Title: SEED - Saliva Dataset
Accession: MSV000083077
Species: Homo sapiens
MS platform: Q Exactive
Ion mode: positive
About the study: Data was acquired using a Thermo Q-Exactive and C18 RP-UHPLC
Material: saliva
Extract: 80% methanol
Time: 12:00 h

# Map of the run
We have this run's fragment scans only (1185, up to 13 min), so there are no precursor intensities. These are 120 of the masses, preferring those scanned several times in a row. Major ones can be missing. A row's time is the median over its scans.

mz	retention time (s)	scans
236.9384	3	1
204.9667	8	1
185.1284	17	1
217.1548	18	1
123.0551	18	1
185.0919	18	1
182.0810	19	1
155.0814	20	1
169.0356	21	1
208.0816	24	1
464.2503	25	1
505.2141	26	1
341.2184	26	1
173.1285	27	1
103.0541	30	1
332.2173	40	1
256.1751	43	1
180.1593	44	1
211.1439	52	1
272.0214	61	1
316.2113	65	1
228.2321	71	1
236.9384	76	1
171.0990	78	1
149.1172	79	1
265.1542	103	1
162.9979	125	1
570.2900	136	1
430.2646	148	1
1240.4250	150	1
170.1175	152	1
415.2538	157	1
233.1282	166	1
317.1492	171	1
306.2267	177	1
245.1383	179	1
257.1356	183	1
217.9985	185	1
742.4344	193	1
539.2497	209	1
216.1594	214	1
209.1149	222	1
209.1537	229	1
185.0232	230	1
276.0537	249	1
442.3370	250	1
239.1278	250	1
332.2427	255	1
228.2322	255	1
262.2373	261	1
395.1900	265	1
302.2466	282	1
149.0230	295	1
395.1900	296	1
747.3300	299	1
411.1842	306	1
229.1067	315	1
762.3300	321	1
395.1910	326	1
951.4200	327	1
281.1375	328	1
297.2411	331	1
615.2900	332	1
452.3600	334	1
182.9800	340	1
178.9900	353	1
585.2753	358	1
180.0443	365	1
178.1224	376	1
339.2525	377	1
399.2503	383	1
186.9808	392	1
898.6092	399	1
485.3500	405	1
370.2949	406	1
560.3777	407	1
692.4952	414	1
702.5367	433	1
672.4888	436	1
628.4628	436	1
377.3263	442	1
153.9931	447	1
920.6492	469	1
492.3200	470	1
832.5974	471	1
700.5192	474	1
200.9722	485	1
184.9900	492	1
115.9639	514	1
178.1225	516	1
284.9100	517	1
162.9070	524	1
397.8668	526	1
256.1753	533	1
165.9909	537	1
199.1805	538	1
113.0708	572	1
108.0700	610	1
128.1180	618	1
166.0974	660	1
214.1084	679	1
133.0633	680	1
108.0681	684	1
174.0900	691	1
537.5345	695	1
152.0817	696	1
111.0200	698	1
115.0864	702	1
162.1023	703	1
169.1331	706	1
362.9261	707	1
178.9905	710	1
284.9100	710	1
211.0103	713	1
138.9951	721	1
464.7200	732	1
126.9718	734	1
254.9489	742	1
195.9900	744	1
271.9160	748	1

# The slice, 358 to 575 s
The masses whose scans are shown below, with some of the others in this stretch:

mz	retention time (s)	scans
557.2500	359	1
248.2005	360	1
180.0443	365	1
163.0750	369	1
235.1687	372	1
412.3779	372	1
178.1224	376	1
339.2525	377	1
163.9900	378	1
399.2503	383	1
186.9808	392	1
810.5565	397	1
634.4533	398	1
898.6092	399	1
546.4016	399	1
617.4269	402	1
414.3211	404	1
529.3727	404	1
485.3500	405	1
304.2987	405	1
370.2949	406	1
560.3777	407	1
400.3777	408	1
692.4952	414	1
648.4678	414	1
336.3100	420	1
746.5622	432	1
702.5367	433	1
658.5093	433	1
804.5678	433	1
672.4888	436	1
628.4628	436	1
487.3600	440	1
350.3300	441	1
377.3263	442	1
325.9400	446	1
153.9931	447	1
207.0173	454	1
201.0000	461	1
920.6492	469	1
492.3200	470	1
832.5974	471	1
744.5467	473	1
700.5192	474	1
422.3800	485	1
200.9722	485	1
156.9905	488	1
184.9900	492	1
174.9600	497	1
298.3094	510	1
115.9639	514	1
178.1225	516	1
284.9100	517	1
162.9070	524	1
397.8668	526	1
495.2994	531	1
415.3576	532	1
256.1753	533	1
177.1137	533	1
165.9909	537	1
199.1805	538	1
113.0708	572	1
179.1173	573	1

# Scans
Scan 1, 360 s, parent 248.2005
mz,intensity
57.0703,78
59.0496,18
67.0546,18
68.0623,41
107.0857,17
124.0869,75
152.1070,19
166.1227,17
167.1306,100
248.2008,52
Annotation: Likely the lipid FA 12:4 amide of isobutylamine (C16H25NO, [M+H]+).
Peak formulas, by exact mass:
- 248.2008: C16H26NO+ (precursor)
- 166.1227: C10H16NO+ (loss of C6H10)
- 152.1070: C9H14NO+ (loss of C7H12)
- 107.0857: C8H11+
- 67.0546: C5H7+
- 59.0496: C3H7O+
- 57.0703: C4H9+

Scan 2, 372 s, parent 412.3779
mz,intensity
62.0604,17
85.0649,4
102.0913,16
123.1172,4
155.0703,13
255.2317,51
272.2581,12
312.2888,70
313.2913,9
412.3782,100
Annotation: Ion C25H50NO3+, likely [M+H]+ of C25H49NO3; structure open. Class: Fatty Acyls.
Ranked candidates for C25H49NO3 [M+H]+:
- CCCCCCCCCCCCCC(=O)OCCN1C(C)(C)CC(O)CC1(C)C (in silico) (0.18)
- something else (0.82)
Peak formulas, by exact mass:
- 412.3782: C25H50NO3+ (precursor)
- 312.2888: C19H38NO2+
- 272.2581: C16H34NO2+
- 255.2317: C16H31O2+
- 155.0703: C8H11O3+
- 123.1172: C9H15+
- 102.0913: C5H12NO+
- 85.0649: C5H9O+
- 62.0604: C2H8NO+

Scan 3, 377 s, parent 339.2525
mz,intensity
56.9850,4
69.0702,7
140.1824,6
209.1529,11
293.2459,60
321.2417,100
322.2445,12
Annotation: Ion C20H35O4+, likely [M+H]+ of C20H34O4; structure open.
Peak formulas, by exact mass:
- 321.2417: C20H33O3+ (loss of H2O)
- 209.1529: C13H21O2+
- 69.0702: C5H9+

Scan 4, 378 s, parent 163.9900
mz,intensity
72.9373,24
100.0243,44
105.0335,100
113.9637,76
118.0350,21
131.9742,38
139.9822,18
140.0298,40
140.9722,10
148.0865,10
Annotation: Likely inorganic or metal-containing ion. A better scan would help confirm this.

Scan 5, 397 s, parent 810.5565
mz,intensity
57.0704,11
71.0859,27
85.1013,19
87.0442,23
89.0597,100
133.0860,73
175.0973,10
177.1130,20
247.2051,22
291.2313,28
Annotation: Ion C41H80NO14+, likely [M+NH4]+ of C41H76O14; structure open. Class: Phenol ethers.
Ranked candidates for C41H76O14 [M+NH4]+:
- CCCCCCCCCc1ccc(OCCOCCOCCOCCOCCOCCOCCOCCOCCOCCOCCOCCOCCO)cc1 (0.46)
- CCCCCCC(C)(C)c1ccc(OCCOCCOCCOCCOCCOCCOCCOCCOCCOCCOCCOCCOCCO)cc1 (0.07)
- CCC(C)CCC(CC)c1ccc(OCCOCCOCCOCCOCCOCCOCCOCCOCCOCCOCCOCCOCCO)cc1 (0.05)
- CCCCCC(C)(CC)c1ccc(OCCOCCOCCOCCOCCOCCOCCOCCOCCOCCOCCOCCOCCO)cc1 (0.04)
- something else (0.38)
Peak formulas, by exact mass:
- 291.2313: C19H31O2+
- 247.2051: C17H27O+
- 177.1130: C8H17O4+
- 175.0973: C8H15O4+
- 133.0860: C6H13O3+
- 89.0597: C4H9O2+
- 87.0442: C4H7O2+
- 85.1013: C6H13+
- 71.0859: C5H11+
- 57.0704: C4H9+

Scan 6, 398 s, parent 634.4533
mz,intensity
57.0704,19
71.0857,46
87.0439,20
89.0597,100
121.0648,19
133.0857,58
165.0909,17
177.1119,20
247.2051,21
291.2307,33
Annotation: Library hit: Nonoxynol-9; C33H60O10; [M+NH4]+; CCCCCCCCCc1ccc(OCCOCCOCCOCCOCCOCCOCCOCCOCCO)cc1. Stereochemistry is not determined. Compound class: Phenol ethers.
Peak formulas, by exact mass:
- 291.2307: C19H31O2+ from *CCOCCOc1ccc(CCCCCCCCC)cc1
- 247.2051: C17H27O+ from *CCOc1ccc(CCCCCCCCC)cc1
- 177.1119: C8H17O4+ from *CCOCCOCCOCCO
- 165.0909: C10H13O2+
- 133.0857: C6H13O3+ from *CCOCCOCCO
- 121.0648: C8H9O+
- 89.0597: C4H9O2+ from *CCOCCO
- 87.0439: C4H7O2+
- 71.0857: C5H11+ from *CCCCC
- 57.0704: C4H9+ from *CCCC

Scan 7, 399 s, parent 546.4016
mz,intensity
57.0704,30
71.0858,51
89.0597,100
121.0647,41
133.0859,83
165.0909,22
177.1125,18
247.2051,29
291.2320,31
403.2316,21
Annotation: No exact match. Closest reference: Nonoxynol-9, CCCCCCCCCc1ccc(OCCOCCOCCOCCOCCOCCOCCOCCOCCO)cc1 ([M+NH4]+ 634.4525), shifted by -88.0524 (-C4H8O2). That gives C29H52O8 ([M+NH4]+). Treat the relationship as a lead only.
Peak formulas, by exact mass:
- 403.2316: C20H35O8+
- 291.2320: C19H31O2+
- 247.2051: C17H27O+
- 165.0909: C10H13O2+
- 121.0647: C8H9O+
- 71.0858: C5H11+
- 57.0704: C4H9+

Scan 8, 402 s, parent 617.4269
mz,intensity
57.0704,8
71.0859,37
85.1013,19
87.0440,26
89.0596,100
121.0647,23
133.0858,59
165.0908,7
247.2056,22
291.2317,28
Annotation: Comes out with scan 6, and together they fit one molecule, C33H60O10, as [M+NH4]+ there and [M+H]+ here. [M+H]+ of C33H60O10, probably Nonoxynol-9, CCCCCCCCCc1ccc(OCCOCCOCCOCCOCCOCCOCCOCCOCCO)cc1. Class: Phenol ethers.
Ranked candidates for C33H60O10 [M+H]+:
- Nonoxynol-9, CCCCCCCCCc1ccc(OCCOCCOCCOCCOCCOCCOCCOCCOCCO)cc1 (0.74)
- CCC(C)CC(C)(CC)c1ccc(OCCOCCOCCOCCOCCOCCOCCOCCOCCO)cc1 (0.04)
- something else (0.22)
Peak formulas, by exact mass:
- 291.2317: C19H31O2+ from *CCOCCOc1ccc(CCCCCCCCC)cc1
- 247.2056: C17H27O+ from *CCOc1ccc(CCCCCCCCC)cc1
- 165.0908: C10H13O2+
- 133.0858: C6H13O3+ from *CCOCCOCCO
- 121.0647: C8H9O+
- 89.0596: C4H9O2+ from *CCOCCO
- 87.0440: C4H7O2+
- 85.1013: C6H13+ from *CCCCCC
- 71.0859: C5H11+ from *CCCCC
- 57.0704: C4H9+ from *CCCC

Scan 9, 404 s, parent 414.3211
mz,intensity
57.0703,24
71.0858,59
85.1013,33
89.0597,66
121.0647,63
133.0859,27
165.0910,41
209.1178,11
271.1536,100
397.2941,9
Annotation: Ion C23H44NO5+, likely [M+NH4]+ of C23H40O5; structure open.
Peak formulas, by exact mass:
- 397.2941: C23H41O5+ (loss of NH3)
- 271.1536: C14H23O5+
- 209.1178: C12H17O3+
- 165.0910: C10H13O2+
- 121.0647: C8H9O+
- 85.1013: C6H13+
- 71.0858: C5H11+
- 57.0703: C4H9+

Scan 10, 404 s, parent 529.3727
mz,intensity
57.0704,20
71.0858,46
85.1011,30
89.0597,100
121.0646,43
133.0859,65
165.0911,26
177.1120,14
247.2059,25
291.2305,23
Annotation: Ion C29H53O8+, likely [M+H]+ of C29H52O8; structure open. Class: Phenol ethers.
Ranked candidates for C29H52O8 [M+H]+:
- CCCCCCCCCc1ccc(OCCOCCOCCOCCOCCOCCOCCO)cc1 (0.43)
- CCCCCCC(C)(C)c1ccc(OCCOCCOCCOCCOCCOCCOCCO)cc1 (0.05)
- CCCCCCCCCc1ccccc1OCCOCCOCCOCCOCCOCCOCCO (0.03)
- something else (0.49)
Peak formulas, by exact mass:
- 247.2059: C17H27O+
- 165.0911: C10H13O2+
- 121.0646: C8H9O+
- 85.1011: C6H13+
- 71.0858: C5H11+
- 57.0704: C4H9+

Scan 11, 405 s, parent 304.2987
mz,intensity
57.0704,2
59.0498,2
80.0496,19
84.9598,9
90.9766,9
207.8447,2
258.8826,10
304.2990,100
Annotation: [M]+ of C21H38N: Cetylpyridinium, CCCCCCCCCCCCCCCC[n+]1ccccc1, or an isomer much like it.

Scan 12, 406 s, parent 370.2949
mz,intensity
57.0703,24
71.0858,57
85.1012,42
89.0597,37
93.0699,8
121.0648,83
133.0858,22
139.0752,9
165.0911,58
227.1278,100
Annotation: Ion C21H40NO4+, likely [M+NH4]+ of C21H36O4; structure open. Class: Phenol ethers.
Ranked candidates for C21H36O4 [M+NH4]+:
- CCCCCCC(C)(C)c1ccc(OCCOCCOCCO)cc1 (0.29)
- something else (0.71)
Peak formulas, by exact mass:
- 227.1278: C12H19O4+
- 165.0911: C10H13O2+
- 139.0752: C8H11O2+
- 121.0648: C8H9O+
- 93.0699: C7H9+
- 85.1012: C6H13+
- 71.0858: C5H11+
- 57.0703: C4H9+

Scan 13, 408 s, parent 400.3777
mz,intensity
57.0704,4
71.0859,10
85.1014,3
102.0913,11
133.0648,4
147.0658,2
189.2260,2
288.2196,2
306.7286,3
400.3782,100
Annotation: Ion formula C24H50NO3+; adduct and structure open.
Peak formulas, by exact mass:
- 400.3782: C24H50NO3+ (precursor)
- 85.1014: C6H13+
- 71.0859: C5H11+
- 57.0704: C4H9+

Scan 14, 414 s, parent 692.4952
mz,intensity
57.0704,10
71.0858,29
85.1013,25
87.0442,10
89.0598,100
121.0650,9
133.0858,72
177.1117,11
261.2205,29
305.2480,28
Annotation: Ion C36H70NO11+, likely [M+NH4]+ of C36H66O11; structure open. Class: Phenol ethers.
Ranked candidates for C36H66O11 [M+NH4]+:
- CCCCCCCCCCc1ccc(OCCOCCOCCOCCOCCOCCOCCOCCOCCOCCO)cc1 (in silico) (0.11)
- CCCCCCCCCCc1ccccc1OCCOCCOCCOCCOCCOCCOCCOCCOCCOCCO (0.07)
- something else (0.82)
Peak formulas, by exact mass:
- 305.2480: C20H33O2+
- 261.2205: C18H29O+
- 177.1117: C8H17O4+
- 133.0858: C6H13O3+
- 121.0650: C8H9O+
- 89.0598: C4H9O2+
- 87.0442: C4H7O2+
- 85.1013: C6H13+
- 71.0858: C5H11+
- 57.0704: C4H9+

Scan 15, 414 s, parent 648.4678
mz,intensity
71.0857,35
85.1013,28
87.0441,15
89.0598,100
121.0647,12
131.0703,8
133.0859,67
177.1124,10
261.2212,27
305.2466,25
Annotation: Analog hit: Nonoxynol-9 | CCCCCCCCCc1ccc(OCCOCCOCCOCCOCCOCCOCCOCCOCCO)cc1 | [M+NH4]+ | delta +14.0157 | +CH2. Likely C34H62O10, observed as [M+NH4]+. Reads as one more CH2 (methylated form or homolog). The scaffold is a hypothesis.
Peak formulas, by exact mass:
- 305.2466: C20H33O2+
- 261.2212: C18H29O+
- 131.0703: C6H11O3+
- 121.0647: C8H9O+
- 87.0441: C4H7O2+
- 85.1013: C6H13+
- 71.0857: C5H11+

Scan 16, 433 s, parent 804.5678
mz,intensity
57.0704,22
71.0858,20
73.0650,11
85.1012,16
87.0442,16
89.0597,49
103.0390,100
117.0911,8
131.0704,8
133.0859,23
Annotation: Ion C39H82NO15+, likely [M+NH4]+ of C39H78O15; structure open. Class: Carboxylic acids and derivatives.
Ranked candidates for C39H78O15 [M+NH4]+:
- CCCCCCCCCCCCCOCCOCCOCCOCCOCCOCCOCCOCCOCCOCCOCCOCCOCC(=O)O (0.44)
- CCCCCCCCCCCCCOC(=O)COCCOCCOCCOCCOCCOCCOCCOCCOCCOCCOCCOCCO (in silico) (0.03)
- CCCCCCCCCCCCOCCOCCOCCOCCOCCOCCOCCOCCOCCOCCOCCOCCOCC(=O)OC (0.03)
- something else (0.50)
Peak formulas, by exact mass:
- 133.0859: C6H13O3+
- 131.0704: C6H11O3+
- 117.0911: C6H13O2+
- 103.0390: C4H7O3+
- 89.0597: C4H9O2+
- 87.0442: C4H7O2+
- 85.1012: C6H13+
- 73.0650: C4H9O+
- 71.0858: C5H11+
- 57.0704: C4H9+

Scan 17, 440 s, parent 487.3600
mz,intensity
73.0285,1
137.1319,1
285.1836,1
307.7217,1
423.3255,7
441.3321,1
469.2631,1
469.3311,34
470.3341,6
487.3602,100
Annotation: Ion formula C25H52NaO7+; adduct and structure open. Another ion of the same compound would help confirm this.

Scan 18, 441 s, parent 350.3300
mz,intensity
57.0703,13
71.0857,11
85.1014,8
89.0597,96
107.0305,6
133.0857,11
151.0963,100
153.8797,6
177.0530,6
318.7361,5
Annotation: Low-mass fragments fit 133.0857 C6H13O3+, 89.0597 C4H9O2+, 85.1014 C6H13+, 71.0857 C5H11+, 57.0703 C4H9+. Possible markers: 89.0597 (polyethylene glycol unit).

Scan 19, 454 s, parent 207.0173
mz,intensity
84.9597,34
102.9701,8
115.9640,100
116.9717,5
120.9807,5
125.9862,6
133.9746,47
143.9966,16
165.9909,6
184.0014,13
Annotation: Likely inorganic or metal-containing ion.

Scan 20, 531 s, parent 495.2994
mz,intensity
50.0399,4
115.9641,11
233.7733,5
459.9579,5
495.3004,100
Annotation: Ion formula C29H45NaO3P+; adduct and structure open. Another ion of the same compound would help confirm this.

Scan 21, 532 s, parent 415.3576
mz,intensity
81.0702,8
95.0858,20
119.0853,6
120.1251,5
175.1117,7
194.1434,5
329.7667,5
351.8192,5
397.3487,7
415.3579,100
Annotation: Tentative composition C28H47O2+. Class: Steroids and steroid derivatives.
Ranked candidates for C28H46O2 [M+H]+:
- 7-Ketocampesterol, CC(C)C(C)CCC(C)C1CCC2C3C(=O)C=C4CC(O)CCC4(C)C3CCC12C (0.14)
- CC(C)C(C)CCC(C)C1CCC2C3C(C=O)=C4CC(O)CCC4(C)C3CCC12C (0.07)
- CC(C)CCCC(C)C1CCC2C3C(=O)C=C4C(C)(C)OCCC4(C)C3CCC12C (0.06)
- CC(CCCC(C)(C)C)C1CCC2C3C(=O)C=C4CC(O)CCC4(C)C3CCC12C (0.05)
- COC1CCC2(C)C(=CC(=O)C3C2CCC2(C)C(C(C)CCCC(C)C)CCC32)C1 (0.04)
- something else (0.64)
Peak formulas, by exact mass:
- 415.3579: C28H47O2+ (precursor)
- 175.1117: C12H15O+
- 119.0853: C9H11+
- 95.0858: C7H11+
- 81.0702: C6H9+

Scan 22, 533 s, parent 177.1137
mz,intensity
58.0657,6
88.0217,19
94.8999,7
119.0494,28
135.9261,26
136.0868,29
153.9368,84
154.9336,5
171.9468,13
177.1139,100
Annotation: Tentative composition C9H13N4+. A better scan would help confirm this.

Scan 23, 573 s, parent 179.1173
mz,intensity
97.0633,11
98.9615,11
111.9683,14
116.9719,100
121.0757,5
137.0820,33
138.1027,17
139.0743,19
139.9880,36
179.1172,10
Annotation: Low-mass fragments fit 138.1027 C7H12N3+, 137.0820 C6H9N4+, 121.0757 C7H9N2+.

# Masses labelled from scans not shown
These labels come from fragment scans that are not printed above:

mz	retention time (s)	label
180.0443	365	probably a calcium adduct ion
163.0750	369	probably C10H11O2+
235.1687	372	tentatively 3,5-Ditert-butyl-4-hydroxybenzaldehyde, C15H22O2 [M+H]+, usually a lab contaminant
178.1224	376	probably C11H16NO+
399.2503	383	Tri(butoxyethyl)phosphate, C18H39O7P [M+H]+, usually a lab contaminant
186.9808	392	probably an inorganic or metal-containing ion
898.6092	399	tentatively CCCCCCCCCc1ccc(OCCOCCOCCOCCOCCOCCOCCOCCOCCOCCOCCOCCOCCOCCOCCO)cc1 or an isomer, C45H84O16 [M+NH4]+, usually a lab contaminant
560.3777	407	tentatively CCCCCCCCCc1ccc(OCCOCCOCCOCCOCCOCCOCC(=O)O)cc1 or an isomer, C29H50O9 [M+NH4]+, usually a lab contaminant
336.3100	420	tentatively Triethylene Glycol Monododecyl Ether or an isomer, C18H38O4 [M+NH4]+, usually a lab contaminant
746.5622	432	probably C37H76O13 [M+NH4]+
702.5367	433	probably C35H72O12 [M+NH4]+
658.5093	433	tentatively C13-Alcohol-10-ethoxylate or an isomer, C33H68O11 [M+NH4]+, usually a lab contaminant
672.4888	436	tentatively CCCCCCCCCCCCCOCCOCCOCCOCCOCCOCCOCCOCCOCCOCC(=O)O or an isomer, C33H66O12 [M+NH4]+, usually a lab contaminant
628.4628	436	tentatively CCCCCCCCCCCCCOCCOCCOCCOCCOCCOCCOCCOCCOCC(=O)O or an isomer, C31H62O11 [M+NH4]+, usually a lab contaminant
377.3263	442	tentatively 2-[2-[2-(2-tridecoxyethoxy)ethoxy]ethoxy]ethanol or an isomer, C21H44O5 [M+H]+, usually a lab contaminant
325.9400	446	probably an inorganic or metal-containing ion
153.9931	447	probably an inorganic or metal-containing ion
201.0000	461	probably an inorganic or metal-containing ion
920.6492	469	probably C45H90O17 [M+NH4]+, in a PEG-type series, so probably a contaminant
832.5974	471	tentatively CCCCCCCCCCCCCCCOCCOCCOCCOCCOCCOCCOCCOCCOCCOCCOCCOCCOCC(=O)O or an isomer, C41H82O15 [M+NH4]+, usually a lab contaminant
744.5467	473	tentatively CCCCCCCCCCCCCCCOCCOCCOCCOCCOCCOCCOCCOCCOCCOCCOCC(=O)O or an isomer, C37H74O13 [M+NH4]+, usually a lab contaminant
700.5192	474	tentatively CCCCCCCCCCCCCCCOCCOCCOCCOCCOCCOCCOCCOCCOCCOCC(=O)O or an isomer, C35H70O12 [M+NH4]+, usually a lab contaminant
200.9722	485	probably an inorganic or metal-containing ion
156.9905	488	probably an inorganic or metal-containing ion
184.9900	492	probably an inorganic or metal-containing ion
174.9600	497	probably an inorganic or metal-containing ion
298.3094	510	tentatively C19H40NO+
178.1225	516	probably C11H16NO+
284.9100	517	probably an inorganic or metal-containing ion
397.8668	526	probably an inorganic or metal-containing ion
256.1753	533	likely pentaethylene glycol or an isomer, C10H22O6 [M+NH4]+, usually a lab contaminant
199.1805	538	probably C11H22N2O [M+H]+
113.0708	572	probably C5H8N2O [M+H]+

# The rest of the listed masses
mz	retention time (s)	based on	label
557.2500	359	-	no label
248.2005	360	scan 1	likely FA 12:4 amide of isobutylamine, C16H25NO [M+H]+
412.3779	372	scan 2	probably C25H49NO3 [M+H]+
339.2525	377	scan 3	probably C20H34O4 [M+H]+
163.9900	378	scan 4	probably an inorganic or metal-containing ion
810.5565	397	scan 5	probably C41H76O14 [M+NH4]+
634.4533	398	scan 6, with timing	probably [M+NH4]+ of the molecule that gives 617.4269 (likely Nonoxynol-9), usually a lab contaminant
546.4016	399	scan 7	probably C29H52O8 [M+NH4]+, in a PEG-type series, so probably a contaminant
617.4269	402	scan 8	likely Nonoxynol-9, C33H60O10 [M+H]+, usually a lab contaminant
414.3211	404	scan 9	probably C23H40O5 [M+NH4]+, in a PEG-type series, so probably a contaminant
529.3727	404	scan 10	probably C29H52O8 [M+H]+
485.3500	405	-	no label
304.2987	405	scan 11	likely Cetylpyridinium or an isomer, C21H38N [M]+, usually a lab contaminant
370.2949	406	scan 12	probably C21H36O4 [M+NH4]+, in a PEG-type series, so probably a contaminant
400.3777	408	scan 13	C24H50NO3+
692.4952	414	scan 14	probably C36H66O11 [M+NH4]+
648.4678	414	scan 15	probably C34H62O10 [M+NH4]+
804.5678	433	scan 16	probably C39H78O15 [M+NH4]+, in a PEG-type series, so probably a contaminant
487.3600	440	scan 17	probably C25H52NaO7+
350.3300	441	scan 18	no label
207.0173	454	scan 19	probably an inorganic or metal-containing ion
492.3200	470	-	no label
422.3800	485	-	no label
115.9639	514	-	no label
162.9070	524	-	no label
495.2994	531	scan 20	probably C29H45NaO3P+
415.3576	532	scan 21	tentatively C28H47O2+
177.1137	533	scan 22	tentatively C9H13N4+
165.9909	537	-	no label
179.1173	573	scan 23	no label

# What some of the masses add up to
- At 402 s, 2 masses probably come from one molecule, likely Nonoxynol-9 (C33H60O10), usually a lab contaminant: 617.4269 [M+H]+ and 634.4533 [M+NH4]+.